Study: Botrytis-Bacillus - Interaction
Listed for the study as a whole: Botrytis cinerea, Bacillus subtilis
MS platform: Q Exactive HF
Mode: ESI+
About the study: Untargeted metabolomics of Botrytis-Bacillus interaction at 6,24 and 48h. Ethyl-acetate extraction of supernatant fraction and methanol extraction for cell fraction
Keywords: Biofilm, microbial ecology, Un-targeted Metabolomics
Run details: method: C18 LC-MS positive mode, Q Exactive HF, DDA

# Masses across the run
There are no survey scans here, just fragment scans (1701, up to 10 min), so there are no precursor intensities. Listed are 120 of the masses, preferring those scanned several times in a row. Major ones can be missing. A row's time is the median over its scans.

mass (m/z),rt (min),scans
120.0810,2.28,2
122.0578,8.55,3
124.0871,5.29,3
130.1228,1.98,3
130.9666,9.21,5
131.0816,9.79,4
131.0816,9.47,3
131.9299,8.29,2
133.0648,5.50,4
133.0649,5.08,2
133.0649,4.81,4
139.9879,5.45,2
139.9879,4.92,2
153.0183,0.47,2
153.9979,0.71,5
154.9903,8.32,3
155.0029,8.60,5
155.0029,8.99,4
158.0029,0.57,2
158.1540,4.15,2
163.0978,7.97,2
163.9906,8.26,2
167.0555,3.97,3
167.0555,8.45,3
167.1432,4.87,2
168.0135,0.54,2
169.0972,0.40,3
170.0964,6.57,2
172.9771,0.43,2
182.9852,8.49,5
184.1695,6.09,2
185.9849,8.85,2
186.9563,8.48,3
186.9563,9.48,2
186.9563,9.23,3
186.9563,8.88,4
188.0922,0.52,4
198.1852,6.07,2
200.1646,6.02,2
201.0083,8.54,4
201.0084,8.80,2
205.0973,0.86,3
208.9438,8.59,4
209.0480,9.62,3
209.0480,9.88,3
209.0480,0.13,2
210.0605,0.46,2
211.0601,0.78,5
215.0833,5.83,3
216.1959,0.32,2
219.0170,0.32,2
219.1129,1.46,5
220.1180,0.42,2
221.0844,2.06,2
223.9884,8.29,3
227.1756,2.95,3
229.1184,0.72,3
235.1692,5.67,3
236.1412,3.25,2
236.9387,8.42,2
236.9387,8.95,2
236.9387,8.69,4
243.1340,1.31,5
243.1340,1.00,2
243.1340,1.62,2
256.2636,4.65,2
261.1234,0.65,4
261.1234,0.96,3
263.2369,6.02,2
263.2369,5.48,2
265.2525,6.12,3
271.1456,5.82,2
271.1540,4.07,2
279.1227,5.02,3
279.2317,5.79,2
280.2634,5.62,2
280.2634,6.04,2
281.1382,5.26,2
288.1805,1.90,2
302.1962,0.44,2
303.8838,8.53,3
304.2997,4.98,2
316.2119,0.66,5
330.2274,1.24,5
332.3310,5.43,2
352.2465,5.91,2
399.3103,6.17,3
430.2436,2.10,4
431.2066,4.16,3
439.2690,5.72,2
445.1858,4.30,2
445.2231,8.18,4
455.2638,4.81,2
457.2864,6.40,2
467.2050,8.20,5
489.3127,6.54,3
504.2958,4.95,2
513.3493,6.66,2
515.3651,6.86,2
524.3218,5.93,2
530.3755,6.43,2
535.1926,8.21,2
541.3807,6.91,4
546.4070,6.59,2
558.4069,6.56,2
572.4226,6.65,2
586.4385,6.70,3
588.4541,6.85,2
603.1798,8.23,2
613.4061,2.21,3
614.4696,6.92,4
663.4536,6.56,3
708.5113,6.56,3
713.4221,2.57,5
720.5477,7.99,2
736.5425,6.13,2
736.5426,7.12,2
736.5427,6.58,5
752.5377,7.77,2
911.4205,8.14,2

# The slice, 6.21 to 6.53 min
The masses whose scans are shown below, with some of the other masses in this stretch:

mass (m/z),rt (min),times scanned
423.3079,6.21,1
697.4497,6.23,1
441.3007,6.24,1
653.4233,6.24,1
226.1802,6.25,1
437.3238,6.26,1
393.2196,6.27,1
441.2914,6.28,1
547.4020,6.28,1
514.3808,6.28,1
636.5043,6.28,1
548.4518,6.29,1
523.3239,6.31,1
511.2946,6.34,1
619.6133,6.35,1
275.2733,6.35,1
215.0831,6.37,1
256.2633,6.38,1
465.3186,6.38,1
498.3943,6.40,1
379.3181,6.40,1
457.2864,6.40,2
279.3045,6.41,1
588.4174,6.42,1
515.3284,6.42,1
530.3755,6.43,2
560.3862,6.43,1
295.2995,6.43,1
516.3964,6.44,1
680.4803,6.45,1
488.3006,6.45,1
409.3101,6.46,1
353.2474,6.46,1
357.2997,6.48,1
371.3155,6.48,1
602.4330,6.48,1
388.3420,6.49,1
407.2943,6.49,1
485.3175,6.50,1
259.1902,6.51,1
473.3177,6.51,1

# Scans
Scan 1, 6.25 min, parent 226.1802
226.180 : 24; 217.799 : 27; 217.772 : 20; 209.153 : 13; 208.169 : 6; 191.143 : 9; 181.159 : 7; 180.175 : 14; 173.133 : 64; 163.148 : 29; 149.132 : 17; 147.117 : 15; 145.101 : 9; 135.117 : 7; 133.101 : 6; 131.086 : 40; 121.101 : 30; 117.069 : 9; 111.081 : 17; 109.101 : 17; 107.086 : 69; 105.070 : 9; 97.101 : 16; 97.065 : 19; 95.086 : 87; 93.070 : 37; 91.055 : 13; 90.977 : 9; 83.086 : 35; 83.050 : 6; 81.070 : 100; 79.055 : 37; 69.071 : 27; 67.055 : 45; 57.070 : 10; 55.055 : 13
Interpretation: Composition C13H24NO2+; not identified further. (p = 1.00).
Fragment ions:
  226.180 C13H24NO2+ (precursor)
  191.143 C13H19O+ (loss of H2O + NH3)
  181.159 C12H21O+ (loss of CH3NO)
  180.175 C12H22N+ (loss of CH2O2)
  173.133 C13H17+ (loss of 2 H2O + NH3)
  163.148 C12H19+ (loss of CH5NO2)
  149.132 C11H17+ (loss of C2H7NO2)
  147.117 C11H15+
  145.101 C11H13+
  135.117 C10H15+ (loss of C3H9NO2)
  133.101 C10H13+
  131.086 C10H11+
  121.101 C9H13+
  117.069 C9H9+
  111.081 C7H11O+
  109.101 C8H13+
  107.086 C8H11+
  105.070 C8H9+
  97.101 C7H13+
  97.065 C6H9O+
  95.086 C7H11+
  93.070 C7H9+
  91.055 C7H7+
  83.086 C6H11+
  83.050 C5H7O+
  81.070 C6H9+
  79.055 C6H7+
  69.071 C5H9+
  67.055 C5H7+
  57.070 C4H9+
  55.055 C4H7+

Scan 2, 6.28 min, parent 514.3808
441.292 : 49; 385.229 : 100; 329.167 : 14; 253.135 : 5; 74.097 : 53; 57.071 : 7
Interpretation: By mass alone: 74.097 C4H12N+. Formula candidates: C32H53NO2P+, score 0.22.

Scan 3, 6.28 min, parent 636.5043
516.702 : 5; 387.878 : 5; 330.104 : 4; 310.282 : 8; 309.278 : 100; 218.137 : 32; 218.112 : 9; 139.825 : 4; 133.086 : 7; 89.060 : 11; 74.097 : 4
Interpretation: Tentative composition C34H70NO9+. This ion alone may not settle the call.

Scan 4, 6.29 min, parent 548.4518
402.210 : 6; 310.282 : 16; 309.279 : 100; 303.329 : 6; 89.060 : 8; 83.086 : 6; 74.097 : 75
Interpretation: By mass alone: 89.060 C4H9O2+, 83.086 C6H11+, 74.097 C4H12N+. Formula candidates: C30H62NO7+, score 0.40.

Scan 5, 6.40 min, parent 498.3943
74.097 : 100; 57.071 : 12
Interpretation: Tentative composition C32H52NO3+. (p = 0.82).
Fragment ions:
  74.097 C4H12N+
  57.071 C4H9+

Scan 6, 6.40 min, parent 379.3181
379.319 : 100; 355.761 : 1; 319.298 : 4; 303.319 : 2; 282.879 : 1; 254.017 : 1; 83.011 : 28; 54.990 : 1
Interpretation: Tentative composition C22H44NaO3+. (p = 0.54).
Fragment ions:
  379.319 C22H44NaO3+ (precursor)
  319.298 C20H40NaO+ (loss of C2H4O2)
  83.011 C2H4NaO2+

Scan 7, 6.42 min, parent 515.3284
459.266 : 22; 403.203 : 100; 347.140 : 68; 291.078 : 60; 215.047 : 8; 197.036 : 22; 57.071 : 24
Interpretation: Ion C31H48O4P+, likely [M+H]+ of C31H47O4P; structure open.

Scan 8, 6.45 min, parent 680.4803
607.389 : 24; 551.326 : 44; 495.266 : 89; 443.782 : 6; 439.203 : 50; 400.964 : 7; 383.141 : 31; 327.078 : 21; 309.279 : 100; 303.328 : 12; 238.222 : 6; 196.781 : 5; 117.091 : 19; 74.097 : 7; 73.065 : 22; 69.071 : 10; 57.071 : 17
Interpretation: Tentative composition C42H67NO4P+. This ion alone may not settle the call. (p = 0.74).
Fragment ions:
  495.266 C30H40O4P+
  439.203 C26H32O4P+
  383.141 C22H24O4P+
  73.065 C4H9O+
  69.071 C5H9+
  57.071 C4H9+

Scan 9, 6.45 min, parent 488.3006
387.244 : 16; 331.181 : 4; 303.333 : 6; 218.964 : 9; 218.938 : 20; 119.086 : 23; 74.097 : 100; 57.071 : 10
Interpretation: By mass alone: 119.086 C9H11+, 74.097 C4H12N+.

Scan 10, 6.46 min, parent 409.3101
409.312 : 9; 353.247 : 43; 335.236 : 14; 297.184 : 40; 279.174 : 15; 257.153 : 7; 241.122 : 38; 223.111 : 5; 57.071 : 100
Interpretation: Ion C28H41O2+, likely [M+H]+ of C28H40O2; structure open. (p = 0.89).
Fragment ions:
  409.312 C28H41O2+ (precursor)
  241.122 C16H17O2+
  57.071 C4H9+
Ranked candidates for C28H40O2 [M+H]+:
  CC(C)(C)C1=CC(=C2C=C(C(C)(C)C)C(=O)C(C(C)(C)C)=C2)C=C(C(C)(C)C)C1=O: 34%
  CC(C)(C)C1=CC(=C2C=C(C(C)(C)C)C=C(C(C)(C)C)C2=O)C(=O)C(C(C)(C)C)=C1: 10%
  CCC(C)C1=CC(=C2C=C(C(C)CC)C(=O)C(C(C)CC)=C2)C=C(C(C)CC)C1=O: 6%
  CC(C)(C)C1=CC(=O)C=C(C(C)(C)C)C1=C1C(C(C)(C)C)=CC(=O)C=C1C(C)(C)C: 3%
  not listed: 47%

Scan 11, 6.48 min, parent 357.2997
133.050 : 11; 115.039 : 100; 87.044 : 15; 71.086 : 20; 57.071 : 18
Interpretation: Ion C21H41O4+, likely [M+H]+ of C21H40O4; structure open. (p = 0.99).
Fragment ions:
  133.050 C5H9O4+
  115.039 C5H7O3+
  87.044 C4H7O2+
  71.086 C5H11+
  57.071 C4H9+
Ranked candidates for C21H40O4 [M+H]+:
  bis(2-ethylhexyl) pentanedioate, CCCCC(CC)COC(=O)CCCC(=O)OCC(CC)CCCC: 14%
  bis(2-ethylhexyl) 2-methylbutanedioate, CCCCC(CC)COC(=O)CC(C)C(=O)OCC(CC)CCCC: 3%
  not listed: 83%

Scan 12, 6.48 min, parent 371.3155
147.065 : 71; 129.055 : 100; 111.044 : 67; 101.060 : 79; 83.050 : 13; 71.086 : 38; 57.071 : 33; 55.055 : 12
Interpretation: Level 2: Di(2-ethylhexyl) adipate | C22H42O4 | [M+H]+ | C(CCC(=O)OCC(CC)CCCC)CC(=O)OCC(CC)CCCC.
Fragment ions:
  147.065 C6H11O4+
  129.055 C6H9O3+
  111.044 C6H7O2+
  101.060 C5H9O2+
  83.050 C5H7O+
  71.086 C5H11+
  57.071 C4H9+
  55.055 C4H7+

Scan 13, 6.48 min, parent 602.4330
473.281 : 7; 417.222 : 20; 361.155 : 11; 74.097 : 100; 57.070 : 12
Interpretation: By mass alone: 74.097 C4H12N+, 57.070 C4H9+.

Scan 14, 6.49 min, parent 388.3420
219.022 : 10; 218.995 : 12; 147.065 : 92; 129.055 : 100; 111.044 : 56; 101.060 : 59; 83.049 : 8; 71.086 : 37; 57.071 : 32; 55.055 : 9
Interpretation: Appears at about the same time as scan 12, and the two masses fit one molecule, C22H42O4, as [M+H]+ there and [M+NH4]+ here. Best structure, with high confidence: Di(2-ethylhexyl) adipate, CCCCC(CC)COC(=O)CCCCC(=O)OCC(CC)CCCC (C22H42O4, [M+NH4]+). (p = 0.92). Likely class: Fatty Acyls.
Fragment ions:
  147.065 C6H11O4+
  129.055 C6H9O3+
  111.044 C6H7O2+
  101.060 C5H9O2+
  83.049 C5H7O+
  71.086 C5H11+
  57.071 C4H9+
  55.055 C4H7+
Ranked candidates for C22H42O4 [M+NH4]+:
  Di(2-ethylhexyl) adipate, CCCCC(CC)COC(=O)CCCCC(=O)OCC(CC)CCCC: 92%
  not listed: 8%

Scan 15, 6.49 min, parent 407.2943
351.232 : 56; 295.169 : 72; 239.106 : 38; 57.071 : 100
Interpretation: Tentative composition C28H39O2+. (p = 0.71).
Fragment ions:
  351.232 C24H31O2+ (loss of C4H8)
  295.169 C20H23O2+
  57.071 C4H9+
Ranked candidates for C28H38O2 [M+H]+:
  CC(C)(C)c1cc2c(c(-c3c(O)c(C(C)(C)C)cc4c3CCCC4)c1O)CCCC2: 26%
  CC(C)=CC1=CC(=C2C=C(C(C)(C)C)C(=O)C(C(C)(C)C)=C2)C=C(C(C)(C)C)C1=O: 5%
  CC(C)C1=CC(=C=C2C=C(C(C)(C)C)C(=O)C(C(C)(C)C)=C2)C=C(C(C)(C)C)C1=O (in silico): 3%
  not listed: 66%

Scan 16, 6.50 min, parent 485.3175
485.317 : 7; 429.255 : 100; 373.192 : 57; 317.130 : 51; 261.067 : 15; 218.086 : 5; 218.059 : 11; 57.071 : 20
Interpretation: Tentative composition C30H46O3P+.

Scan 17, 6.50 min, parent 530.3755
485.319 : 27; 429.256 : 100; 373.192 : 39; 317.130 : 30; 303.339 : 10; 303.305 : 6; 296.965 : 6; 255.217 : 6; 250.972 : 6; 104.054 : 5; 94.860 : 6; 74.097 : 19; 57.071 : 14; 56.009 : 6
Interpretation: Precursor loses C2H7N to 485.319. By mass alone: 74.097 C4H12N+, 57.071 C4H9+.

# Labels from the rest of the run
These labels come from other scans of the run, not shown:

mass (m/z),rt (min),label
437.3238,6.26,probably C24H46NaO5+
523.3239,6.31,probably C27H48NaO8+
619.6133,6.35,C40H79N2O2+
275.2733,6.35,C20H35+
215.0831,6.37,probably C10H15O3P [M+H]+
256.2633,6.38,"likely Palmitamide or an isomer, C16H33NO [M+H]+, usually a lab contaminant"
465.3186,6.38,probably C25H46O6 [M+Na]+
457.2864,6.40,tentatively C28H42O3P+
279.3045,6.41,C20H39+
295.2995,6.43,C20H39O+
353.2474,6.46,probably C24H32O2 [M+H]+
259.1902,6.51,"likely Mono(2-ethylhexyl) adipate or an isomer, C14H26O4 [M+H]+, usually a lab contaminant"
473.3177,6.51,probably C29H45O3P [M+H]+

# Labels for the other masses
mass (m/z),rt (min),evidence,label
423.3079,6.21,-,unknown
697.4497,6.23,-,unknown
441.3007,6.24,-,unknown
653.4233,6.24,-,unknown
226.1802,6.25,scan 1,C13H24NO2+
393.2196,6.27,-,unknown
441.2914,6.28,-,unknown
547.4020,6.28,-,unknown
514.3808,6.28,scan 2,unknown
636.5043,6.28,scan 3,tentatively C34H70NO9+
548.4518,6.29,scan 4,unknown
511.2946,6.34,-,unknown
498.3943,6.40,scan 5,tentatively C32H52NO3+
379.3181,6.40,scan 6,tentatively C22H44NaO3+
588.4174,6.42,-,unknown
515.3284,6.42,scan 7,probably C31H47O4P [M+H]+
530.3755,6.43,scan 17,unknown
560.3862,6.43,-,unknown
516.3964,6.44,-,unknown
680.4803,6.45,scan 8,tentatively C42H67NO4P+
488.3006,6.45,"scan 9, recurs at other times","unknown (perhaps background, or a peak's tail)"
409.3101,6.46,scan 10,probably C28H40O2 [M+H]+
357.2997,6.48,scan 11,probably C21H40O4 [M+H]+
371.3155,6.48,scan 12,"putatively Di(2-ethylhexyl) adipate, C22H42O4 [M+H]+, usually a lab contaminant"
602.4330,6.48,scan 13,unknown
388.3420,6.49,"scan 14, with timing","probably [M+NH4]+ of the molecule that gives 371.3155 (putatively Di(2-ethylhexyl) adipate), usually a lab contaminant"
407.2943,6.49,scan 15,tentatively C28H39O2+
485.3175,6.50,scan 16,tentatively C30H46O3P+

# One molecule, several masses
- At 6.48 min, 2 masses probably come from one molecule, putatively Di(2-ethylhexyl) adipate (C22H42O4), usually a lab contaminant: 371.3155 [M+H]+ and 388.3420 [M+NH4]+.